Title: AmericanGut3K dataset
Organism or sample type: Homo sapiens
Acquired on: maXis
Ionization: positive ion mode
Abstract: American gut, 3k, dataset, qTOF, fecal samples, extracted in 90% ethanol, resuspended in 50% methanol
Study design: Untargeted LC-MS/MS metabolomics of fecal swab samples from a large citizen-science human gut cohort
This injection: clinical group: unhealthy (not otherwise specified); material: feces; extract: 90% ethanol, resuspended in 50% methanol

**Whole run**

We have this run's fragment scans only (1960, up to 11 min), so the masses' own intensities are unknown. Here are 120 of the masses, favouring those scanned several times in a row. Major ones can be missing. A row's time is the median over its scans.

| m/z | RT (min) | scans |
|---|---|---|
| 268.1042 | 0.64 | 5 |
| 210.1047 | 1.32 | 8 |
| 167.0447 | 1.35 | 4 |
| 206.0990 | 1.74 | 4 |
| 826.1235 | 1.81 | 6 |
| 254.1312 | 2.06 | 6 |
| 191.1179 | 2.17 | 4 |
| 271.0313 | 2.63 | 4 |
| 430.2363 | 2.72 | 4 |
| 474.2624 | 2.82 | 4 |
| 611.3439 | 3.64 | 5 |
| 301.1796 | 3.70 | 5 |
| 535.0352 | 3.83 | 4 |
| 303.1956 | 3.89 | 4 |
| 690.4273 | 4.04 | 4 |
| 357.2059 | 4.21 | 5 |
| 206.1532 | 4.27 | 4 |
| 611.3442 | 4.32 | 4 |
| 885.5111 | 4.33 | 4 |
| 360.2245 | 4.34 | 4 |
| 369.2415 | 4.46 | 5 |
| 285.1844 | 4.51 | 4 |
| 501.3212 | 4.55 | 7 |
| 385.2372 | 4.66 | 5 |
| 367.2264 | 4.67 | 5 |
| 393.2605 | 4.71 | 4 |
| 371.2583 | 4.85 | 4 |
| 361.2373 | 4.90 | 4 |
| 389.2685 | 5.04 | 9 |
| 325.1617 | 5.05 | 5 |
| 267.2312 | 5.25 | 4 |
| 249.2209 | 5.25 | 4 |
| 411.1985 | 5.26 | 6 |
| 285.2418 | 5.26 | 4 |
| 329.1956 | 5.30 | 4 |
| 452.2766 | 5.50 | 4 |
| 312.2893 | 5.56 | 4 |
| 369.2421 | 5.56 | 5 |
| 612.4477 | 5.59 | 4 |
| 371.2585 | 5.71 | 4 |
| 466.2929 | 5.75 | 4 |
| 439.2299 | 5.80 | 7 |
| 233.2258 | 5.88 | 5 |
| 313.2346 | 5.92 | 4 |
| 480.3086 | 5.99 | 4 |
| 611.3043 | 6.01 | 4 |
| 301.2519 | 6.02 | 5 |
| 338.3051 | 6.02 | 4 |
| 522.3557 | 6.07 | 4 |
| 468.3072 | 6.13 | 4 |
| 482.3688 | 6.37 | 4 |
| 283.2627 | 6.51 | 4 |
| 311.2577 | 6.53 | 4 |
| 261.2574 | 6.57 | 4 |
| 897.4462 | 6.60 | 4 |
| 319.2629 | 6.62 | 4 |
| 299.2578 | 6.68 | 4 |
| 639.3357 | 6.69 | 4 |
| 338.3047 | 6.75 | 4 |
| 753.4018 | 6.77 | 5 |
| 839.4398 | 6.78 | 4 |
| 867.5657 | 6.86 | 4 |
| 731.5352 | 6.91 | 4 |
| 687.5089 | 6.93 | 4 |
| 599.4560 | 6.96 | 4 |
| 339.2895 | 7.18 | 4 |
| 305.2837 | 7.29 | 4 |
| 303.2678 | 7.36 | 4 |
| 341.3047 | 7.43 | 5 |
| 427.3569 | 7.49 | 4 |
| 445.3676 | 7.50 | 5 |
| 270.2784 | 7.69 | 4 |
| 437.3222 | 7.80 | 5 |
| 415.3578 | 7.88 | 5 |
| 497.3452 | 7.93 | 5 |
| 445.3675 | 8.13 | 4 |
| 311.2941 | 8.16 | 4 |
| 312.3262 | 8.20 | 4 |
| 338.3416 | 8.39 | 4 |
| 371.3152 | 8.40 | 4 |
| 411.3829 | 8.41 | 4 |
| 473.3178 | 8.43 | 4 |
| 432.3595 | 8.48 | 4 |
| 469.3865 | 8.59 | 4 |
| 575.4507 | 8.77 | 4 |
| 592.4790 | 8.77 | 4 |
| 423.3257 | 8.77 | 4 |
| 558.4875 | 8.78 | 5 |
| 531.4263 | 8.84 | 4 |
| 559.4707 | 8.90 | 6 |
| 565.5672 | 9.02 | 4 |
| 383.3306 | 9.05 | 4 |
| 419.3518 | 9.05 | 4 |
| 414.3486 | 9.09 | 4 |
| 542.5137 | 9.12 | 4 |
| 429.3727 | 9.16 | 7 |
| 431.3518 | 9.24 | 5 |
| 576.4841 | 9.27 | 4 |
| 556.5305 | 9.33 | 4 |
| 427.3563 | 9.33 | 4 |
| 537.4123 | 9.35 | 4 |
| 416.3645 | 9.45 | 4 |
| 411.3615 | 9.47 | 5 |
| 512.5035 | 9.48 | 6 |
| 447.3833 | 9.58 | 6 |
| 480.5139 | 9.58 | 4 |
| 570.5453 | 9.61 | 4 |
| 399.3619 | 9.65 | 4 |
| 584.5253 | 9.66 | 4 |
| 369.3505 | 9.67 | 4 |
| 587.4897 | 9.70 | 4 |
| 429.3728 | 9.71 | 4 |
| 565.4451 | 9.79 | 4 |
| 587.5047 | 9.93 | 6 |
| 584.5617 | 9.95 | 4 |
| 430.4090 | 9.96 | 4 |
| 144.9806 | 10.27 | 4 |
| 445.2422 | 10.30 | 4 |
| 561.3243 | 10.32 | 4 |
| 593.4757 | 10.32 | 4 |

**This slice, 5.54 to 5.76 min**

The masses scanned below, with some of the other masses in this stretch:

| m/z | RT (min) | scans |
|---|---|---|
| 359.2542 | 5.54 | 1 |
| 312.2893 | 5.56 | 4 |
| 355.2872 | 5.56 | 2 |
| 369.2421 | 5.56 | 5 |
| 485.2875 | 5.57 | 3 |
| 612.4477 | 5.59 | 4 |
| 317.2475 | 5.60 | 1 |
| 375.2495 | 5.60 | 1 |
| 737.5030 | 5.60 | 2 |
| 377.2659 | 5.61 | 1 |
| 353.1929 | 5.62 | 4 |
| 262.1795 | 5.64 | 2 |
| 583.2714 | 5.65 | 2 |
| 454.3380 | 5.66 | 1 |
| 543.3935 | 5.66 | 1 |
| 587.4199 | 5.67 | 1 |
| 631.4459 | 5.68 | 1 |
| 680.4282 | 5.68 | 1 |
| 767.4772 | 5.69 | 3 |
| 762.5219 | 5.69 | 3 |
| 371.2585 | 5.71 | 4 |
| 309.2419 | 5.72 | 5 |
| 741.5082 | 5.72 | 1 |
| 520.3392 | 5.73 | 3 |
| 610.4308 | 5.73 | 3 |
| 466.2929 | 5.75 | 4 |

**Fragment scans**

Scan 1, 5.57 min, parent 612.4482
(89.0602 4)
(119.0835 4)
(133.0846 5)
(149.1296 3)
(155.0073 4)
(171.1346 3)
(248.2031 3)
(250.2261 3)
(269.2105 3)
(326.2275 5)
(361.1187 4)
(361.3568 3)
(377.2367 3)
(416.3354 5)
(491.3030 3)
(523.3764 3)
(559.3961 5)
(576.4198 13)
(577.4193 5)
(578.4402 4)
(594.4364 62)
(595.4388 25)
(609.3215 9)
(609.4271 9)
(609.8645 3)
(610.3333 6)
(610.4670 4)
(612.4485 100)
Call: Ion formula probably C34H62NO8+.
Assigned peaks: m/z 612.4485 C34H62NO8+ precursor; m/z 594.4364 C34H60NO7+ (H2O lost); m/z 576.4198 C34H58NO6+ (2 H2O lost); m/z 559.3961 C34H55O6+ (2 H2O + NH3 lost); m/z 523.3764 C34H51O4+; m/z 416.3354 C23H46NO5+; m/z 269.2105 C16H29O3+

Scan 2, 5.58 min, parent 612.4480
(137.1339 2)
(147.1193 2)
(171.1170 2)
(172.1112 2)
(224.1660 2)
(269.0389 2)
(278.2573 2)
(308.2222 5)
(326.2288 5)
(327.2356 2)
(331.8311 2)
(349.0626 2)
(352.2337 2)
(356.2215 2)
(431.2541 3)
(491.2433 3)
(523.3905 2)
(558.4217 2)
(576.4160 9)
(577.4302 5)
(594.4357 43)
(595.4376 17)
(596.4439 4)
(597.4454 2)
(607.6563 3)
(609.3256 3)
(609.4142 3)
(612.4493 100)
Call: Losses from the precursor: H2O to 594.4357. Fragments with one fitting formula: 171.1170 C13H15+.

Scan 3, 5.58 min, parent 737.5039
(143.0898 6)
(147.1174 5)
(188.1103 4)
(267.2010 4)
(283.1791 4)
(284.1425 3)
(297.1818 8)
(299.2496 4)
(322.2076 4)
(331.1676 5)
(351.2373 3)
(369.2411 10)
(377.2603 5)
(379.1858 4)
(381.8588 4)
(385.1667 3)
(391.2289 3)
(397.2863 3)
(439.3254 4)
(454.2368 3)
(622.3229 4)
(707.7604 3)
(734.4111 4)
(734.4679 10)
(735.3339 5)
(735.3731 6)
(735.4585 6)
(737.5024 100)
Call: Ion formula probably C36H74NaO13+. Another ion of the same compound would help confirm this.

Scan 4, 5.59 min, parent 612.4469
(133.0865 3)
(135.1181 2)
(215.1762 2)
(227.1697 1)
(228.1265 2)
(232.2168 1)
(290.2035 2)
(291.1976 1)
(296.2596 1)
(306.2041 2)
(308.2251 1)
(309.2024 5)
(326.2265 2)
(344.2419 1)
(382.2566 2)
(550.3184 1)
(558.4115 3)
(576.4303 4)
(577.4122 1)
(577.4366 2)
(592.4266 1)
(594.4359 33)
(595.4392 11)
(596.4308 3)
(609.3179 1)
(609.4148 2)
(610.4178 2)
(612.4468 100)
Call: Likely formula C34H61NO8 ([M+H]+, ion C34H62NO8+). A better scan would help confirm this.
Assigned peaks: m/z 612.4468 C34H62NO8+ precursor; m/z 594.4359 C34H60NO7+ (H2O lost); m/z 558.4115 C34H56NO5+ (3 H2O lost); m/z 382.2566 C21H36NO5+; m/z 306.2041 C18H28NO3+

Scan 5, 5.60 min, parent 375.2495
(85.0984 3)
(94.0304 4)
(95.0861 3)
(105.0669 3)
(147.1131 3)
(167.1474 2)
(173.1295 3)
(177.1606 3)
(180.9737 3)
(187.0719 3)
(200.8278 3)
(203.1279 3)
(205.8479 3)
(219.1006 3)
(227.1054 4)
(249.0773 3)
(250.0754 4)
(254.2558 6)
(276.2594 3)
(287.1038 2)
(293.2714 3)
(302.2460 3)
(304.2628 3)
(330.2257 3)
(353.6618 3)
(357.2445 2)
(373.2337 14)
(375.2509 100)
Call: Losses from the precursor: CH3NO to 330.2257. Fragments with one fitting formula: 95.0861 C7H11+.

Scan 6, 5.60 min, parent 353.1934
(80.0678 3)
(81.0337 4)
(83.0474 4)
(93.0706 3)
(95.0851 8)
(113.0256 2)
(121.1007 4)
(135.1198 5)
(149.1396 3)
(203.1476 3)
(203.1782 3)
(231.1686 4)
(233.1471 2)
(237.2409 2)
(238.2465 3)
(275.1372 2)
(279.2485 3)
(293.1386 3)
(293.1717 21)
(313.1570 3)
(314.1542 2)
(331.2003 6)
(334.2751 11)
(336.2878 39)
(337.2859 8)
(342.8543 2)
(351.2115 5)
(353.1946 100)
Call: Ion formula probably C17H30NaO6+.

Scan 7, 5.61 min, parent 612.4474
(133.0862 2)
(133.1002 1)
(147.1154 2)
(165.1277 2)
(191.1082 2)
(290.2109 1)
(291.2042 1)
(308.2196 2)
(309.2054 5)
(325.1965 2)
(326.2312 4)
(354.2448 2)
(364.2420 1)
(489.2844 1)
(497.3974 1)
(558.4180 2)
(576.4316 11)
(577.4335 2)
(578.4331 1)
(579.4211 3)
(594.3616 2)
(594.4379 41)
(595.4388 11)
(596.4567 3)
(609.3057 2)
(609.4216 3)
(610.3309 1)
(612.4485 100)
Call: Likely formula C34H61NO8 ([M+H]+, ion C34H62NO8+).
Assigned peaks: m/z 612.4485 C34H62NO8+ precursor; m/z 594.4379 C34H60NO7+ (H2O lost); m/z 326.2312 C18H32NO4+; m/z 309.2054 C18H29O4+; m/z 308.2196 C18H30NO3+; m/z 165.1277 C11H17O+; m/z 147.1154 C11H15+

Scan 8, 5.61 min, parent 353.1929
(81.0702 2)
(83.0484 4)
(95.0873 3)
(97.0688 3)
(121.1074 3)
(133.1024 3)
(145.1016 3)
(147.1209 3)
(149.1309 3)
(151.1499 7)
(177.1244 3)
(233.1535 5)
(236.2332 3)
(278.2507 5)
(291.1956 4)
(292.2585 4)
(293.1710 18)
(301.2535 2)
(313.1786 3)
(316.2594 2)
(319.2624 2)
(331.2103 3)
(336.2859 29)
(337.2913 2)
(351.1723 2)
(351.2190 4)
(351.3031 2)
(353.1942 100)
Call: Ion formula C17H30NaO6+; adduct and structure open. A better scan would help confirm this.

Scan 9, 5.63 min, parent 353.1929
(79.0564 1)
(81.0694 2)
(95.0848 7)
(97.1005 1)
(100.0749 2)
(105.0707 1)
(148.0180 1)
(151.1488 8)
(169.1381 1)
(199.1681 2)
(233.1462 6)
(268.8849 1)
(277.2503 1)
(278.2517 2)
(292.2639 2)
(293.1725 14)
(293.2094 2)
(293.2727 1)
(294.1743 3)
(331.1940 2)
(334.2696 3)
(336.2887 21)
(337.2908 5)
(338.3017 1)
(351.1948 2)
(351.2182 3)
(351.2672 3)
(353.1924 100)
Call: Ion formula probably C17H30NaO6+.

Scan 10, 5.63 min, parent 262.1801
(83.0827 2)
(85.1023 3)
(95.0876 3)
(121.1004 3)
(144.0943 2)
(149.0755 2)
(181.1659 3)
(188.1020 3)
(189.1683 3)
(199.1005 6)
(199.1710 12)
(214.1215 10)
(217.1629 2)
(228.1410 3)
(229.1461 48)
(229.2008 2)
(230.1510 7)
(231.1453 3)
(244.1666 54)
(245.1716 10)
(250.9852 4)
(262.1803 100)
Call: Ion formula probably C16H24NO2+. A better scan would help confirm this.

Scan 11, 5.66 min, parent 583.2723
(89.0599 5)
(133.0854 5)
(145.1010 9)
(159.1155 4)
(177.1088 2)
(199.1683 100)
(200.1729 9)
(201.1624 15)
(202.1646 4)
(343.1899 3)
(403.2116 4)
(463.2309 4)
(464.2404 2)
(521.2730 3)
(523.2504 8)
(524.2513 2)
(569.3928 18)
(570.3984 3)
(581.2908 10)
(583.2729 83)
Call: Ion formula probably C27H44NaO12+.
Assigned peaks: m/z 583.2729 C27H44NaO12+ precursor; m/z 523.2504 C25H40NaO10+ (C2H4O2 lost); m/z 201.1624 C15H21+; m/z 199.1683 C12H23O2+; m/z 145.1010 C11H13+; m/z 133.0854 C6H13O3+; m/z 89.0599 C4H9O2+

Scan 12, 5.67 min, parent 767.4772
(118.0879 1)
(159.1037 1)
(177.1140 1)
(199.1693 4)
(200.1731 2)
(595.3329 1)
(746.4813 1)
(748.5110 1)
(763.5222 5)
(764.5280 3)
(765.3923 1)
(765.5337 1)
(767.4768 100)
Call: Ion formula probably C36H72NaO15+. A better scan would help confirm this.

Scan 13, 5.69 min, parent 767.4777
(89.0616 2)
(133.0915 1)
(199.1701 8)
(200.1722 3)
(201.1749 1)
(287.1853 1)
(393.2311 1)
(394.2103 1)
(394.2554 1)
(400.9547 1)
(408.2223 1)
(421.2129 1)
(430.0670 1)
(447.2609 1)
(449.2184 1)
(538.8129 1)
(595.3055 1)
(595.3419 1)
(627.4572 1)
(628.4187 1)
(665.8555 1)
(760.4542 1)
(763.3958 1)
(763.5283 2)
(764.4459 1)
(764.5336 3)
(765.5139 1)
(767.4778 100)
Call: Ion formula probably C36H72NaO15+. A better scan would help confirm this.

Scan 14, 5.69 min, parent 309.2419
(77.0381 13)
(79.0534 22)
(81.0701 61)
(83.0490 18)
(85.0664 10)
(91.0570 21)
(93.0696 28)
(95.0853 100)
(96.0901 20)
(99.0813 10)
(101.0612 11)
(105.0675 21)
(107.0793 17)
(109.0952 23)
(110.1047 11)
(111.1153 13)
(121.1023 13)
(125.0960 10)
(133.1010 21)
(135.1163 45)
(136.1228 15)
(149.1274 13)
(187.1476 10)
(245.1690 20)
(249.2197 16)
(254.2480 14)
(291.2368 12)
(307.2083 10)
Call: Ion formula C19H33O3+; adduct and structure open.
Assigned peaks: m/z 249.2197 C17H29O+ (C2H4O2 lost); m/z 135.1163 C10H15+; m/z 133.1010 C10H13+; m/z 125.0960 C8H13O+; m/z 95.0853 C7H11+; m/z 93.0696 C7H9+; m/z 83.0490 C5H7O+; m/z 81.0701 C6H9+; m/z 79.0534 C6H7+; m/z 77.0381 C6H5+

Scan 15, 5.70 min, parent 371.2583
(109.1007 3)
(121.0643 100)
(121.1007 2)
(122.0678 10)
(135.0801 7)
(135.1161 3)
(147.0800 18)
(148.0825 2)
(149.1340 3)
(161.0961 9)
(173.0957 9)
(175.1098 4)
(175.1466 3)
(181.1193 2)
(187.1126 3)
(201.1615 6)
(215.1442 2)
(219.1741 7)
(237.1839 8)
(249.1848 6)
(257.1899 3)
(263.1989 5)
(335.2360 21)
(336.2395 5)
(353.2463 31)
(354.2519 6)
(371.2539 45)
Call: Ion formula C24H35O3+; adduct and structure open.
Assigned peaks: m/z 371.2539 C24H35O3+ precursor; m/z 353.2463 C24H33O2+ (H2O lost); m/z 335.2360 C24H31O+ (2 H2O lost); m/z 263.1989 C17H27O2+; m/z 249.1848 C16H25O2+; m/z 237.1839 C15H25O2+; m/z 219.1741 C15H23O+; m/z 173.0957 C12H13O+; m/z 161.0961 C11H13O+; m/z 147.0800 C10H11O+; m/z 135.0801 C9H11O+; m/z 121.0643 C8H9O+

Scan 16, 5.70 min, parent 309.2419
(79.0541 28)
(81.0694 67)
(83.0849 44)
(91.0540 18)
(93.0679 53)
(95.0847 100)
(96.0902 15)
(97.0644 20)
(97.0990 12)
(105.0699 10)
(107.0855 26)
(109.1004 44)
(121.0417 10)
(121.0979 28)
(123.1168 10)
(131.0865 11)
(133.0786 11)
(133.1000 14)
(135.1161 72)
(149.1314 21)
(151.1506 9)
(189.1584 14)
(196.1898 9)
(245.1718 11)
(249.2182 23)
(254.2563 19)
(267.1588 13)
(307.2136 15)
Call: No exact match. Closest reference: Avocadene 1-acetate, C=CCCCCCCCCCCCC(O)CC(O)COC(C)=O ([M+H-H2O]+ 311.2581), shifted by -2.0157 (-H2). That gives C19H33O3+. Treat the relationship as a lead only.
Assigned peaks: m/z 149.1314 C11H17+; m/z 135.1161 C10H15+; m/z 133.1000 C10H13+; m/z 123.1168 C9H15+; m/z 109.1004 C8H13+; m/z 107.0855 C8H11+; m/z 105.0699 C8H9+; m/z 97.0644 C6H9O+; m/z 95.0847 C7H11+; m/z 91.0540 C7H7+; m/z 83.0849 C6H11+; m/z 81.0694 C6H9+; m/z 79.0541 C6H7+

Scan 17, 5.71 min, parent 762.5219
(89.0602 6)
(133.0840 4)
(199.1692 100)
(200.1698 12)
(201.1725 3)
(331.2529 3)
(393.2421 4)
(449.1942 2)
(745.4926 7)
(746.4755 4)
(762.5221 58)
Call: Likely CCCCCCCCCC(=O)OCCOCCOCCOCCOCCOCCOCCOCCOCCOCCOCCOCCOCCO (C36H72O15, [M+NH4]+).
Assigned peaks: m/z 762.5221 C36H76NO15+ precursor; m/z 745.4926 C36H73O15+ (NH3 lost); m/z 199.1692 C12H23O2+ (*CCOC(=O)CCCCCCCCC); m/z 89.0602 C4H9O2+ (*CCOCCO)
Structure candidates for C36H72O15 [M+NH4]+, most likely first: CCCCCCCCCC(=O)OCCOCCOCCOCCOCCOCCOCCOCCOCCOCCOCCOCCOCCO: 70%; none of these: 30%

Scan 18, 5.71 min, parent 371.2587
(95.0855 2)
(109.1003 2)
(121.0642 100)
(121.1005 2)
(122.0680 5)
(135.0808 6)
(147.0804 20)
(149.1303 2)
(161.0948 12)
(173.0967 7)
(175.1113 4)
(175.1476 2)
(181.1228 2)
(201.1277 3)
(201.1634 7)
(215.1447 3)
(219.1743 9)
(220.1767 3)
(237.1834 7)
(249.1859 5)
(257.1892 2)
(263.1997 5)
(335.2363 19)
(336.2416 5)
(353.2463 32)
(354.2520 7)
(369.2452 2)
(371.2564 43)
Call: Ion formula C24H35O3+; adduct and structure open. Class: Steroids and steroid derivatives.
Assigned peaks: m/z 371.2564 C24H35O3+ precursor; m/z 353.2463 C24H33O2+ (H2O lost); m/z 335.2363 C24H31O+ (2 H2O lost); m/z 263.1997 C17H27O2+; m/z 237.1834 C15H25O2+; m/z 219.1743 C15H23O+; m/z 201.1634 C15H21+; m/z 161.0948 C11H13O+; m/z 147.0804 C10H11O+; m/z 135.0808 C9H11O+; m/z 121.0642 C8H9O+

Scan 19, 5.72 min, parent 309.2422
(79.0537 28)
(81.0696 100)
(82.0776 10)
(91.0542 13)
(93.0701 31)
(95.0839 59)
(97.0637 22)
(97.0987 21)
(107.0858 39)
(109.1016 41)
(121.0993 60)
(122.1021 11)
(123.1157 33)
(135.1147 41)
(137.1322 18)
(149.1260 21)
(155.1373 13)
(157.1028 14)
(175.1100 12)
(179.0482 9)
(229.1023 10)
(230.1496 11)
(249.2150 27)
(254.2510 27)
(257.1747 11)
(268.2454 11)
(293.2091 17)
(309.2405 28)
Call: Ion formula C19H33O3+; adduct and structure open.
Assigned peaks: m/z 309.2405 C19H33O3+ precursor; m/z 293.2091 C18H29O3+ (CH4 lost); m/z 137.1322 C10H17+; m/z 123.1157 C9H15+; m/z 109.1016 C8H13+; m/z 107.0858 C8H11+; m/z 97.0637 C6H9O+; m/z 93.0701 C7H9+; m/z 91.0542 C7H7+; m/z 81.0696 C6H9+; m/z 79.0537 C6H7+

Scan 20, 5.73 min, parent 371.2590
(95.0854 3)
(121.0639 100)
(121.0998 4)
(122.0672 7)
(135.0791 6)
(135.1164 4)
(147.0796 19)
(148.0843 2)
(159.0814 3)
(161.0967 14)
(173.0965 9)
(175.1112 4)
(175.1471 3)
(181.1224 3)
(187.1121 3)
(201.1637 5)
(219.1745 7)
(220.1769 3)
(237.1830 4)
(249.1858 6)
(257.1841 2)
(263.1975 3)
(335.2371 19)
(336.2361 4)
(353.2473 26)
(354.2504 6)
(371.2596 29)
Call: Ion formula C24H35O3+; adduct and structure open.
Assigned peaks: m/z 371.2596 C24H35O3+ precursor; m/z 353.2473 C24H33O2+ (H2O lost); m/z 335.2371 C24H31O+ (2 H2O lost); m/z 237.1830 C15H25O2+; m/z 219.1745 C15H23O+; m/z 201.1637 C15H21+; m/z 173.0965 C12H13O+; m/z 147.0796 C10H11O+; m/z 135.0791 C9H11O+; m/z 121.0998 C9H13+; m/z 121.0639 C8H9O+

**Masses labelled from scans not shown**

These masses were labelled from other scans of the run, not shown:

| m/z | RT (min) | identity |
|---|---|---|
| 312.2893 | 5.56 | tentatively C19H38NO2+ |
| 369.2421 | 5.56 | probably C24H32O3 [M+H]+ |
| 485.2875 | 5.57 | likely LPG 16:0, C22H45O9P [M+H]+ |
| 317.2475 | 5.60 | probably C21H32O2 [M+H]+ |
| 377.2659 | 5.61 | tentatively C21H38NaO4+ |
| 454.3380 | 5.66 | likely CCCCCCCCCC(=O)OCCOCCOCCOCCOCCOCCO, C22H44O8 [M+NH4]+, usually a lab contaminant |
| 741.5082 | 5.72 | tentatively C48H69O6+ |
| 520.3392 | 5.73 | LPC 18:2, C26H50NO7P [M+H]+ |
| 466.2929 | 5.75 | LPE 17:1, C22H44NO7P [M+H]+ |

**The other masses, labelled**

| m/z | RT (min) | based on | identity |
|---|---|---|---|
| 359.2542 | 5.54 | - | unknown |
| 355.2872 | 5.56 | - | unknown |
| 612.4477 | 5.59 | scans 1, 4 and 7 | probably C34H61NO8 [M+H]+ |
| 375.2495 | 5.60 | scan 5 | unknown |
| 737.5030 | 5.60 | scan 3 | tentatively C36H74NaO13+ |
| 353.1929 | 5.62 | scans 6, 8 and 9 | tentatively C17H30NaO6+ |
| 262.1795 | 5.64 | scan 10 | tentatively C16H24NO2+ |
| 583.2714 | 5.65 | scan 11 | tentatively C27H44NaO12+ |
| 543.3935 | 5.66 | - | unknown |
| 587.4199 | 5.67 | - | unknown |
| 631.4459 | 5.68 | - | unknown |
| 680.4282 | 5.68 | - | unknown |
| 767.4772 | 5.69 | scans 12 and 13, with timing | probably [M+Na]+ of the molecule that gives 762.5219 (C36H72O15), usually a lab contaminant |
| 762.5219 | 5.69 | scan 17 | likely CCCCCCCCCC(=O)OCCOCCOCCOCCOCCOCCOCCOCCOCCOCCOCCOCCOCCO, C36H72O15 [M+NH4]+, usually a lab contaminant |
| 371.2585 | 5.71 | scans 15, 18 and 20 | C24H35O3+ |
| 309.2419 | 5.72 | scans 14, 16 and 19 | C19H33O3+ |
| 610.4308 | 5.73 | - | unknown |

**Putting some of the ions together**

- At 5.69 min, 2 masses probably come from one molecule, likely CCCCCCCCCC(=O)OCCOCCOCCOCCOCCOCCOCCOCCOCCOCCOCCOCCOCCO (C36H72O15), usually a lab contaminant: 762.5219 [M+NH4]+ and 767.4772 [M+Na]+.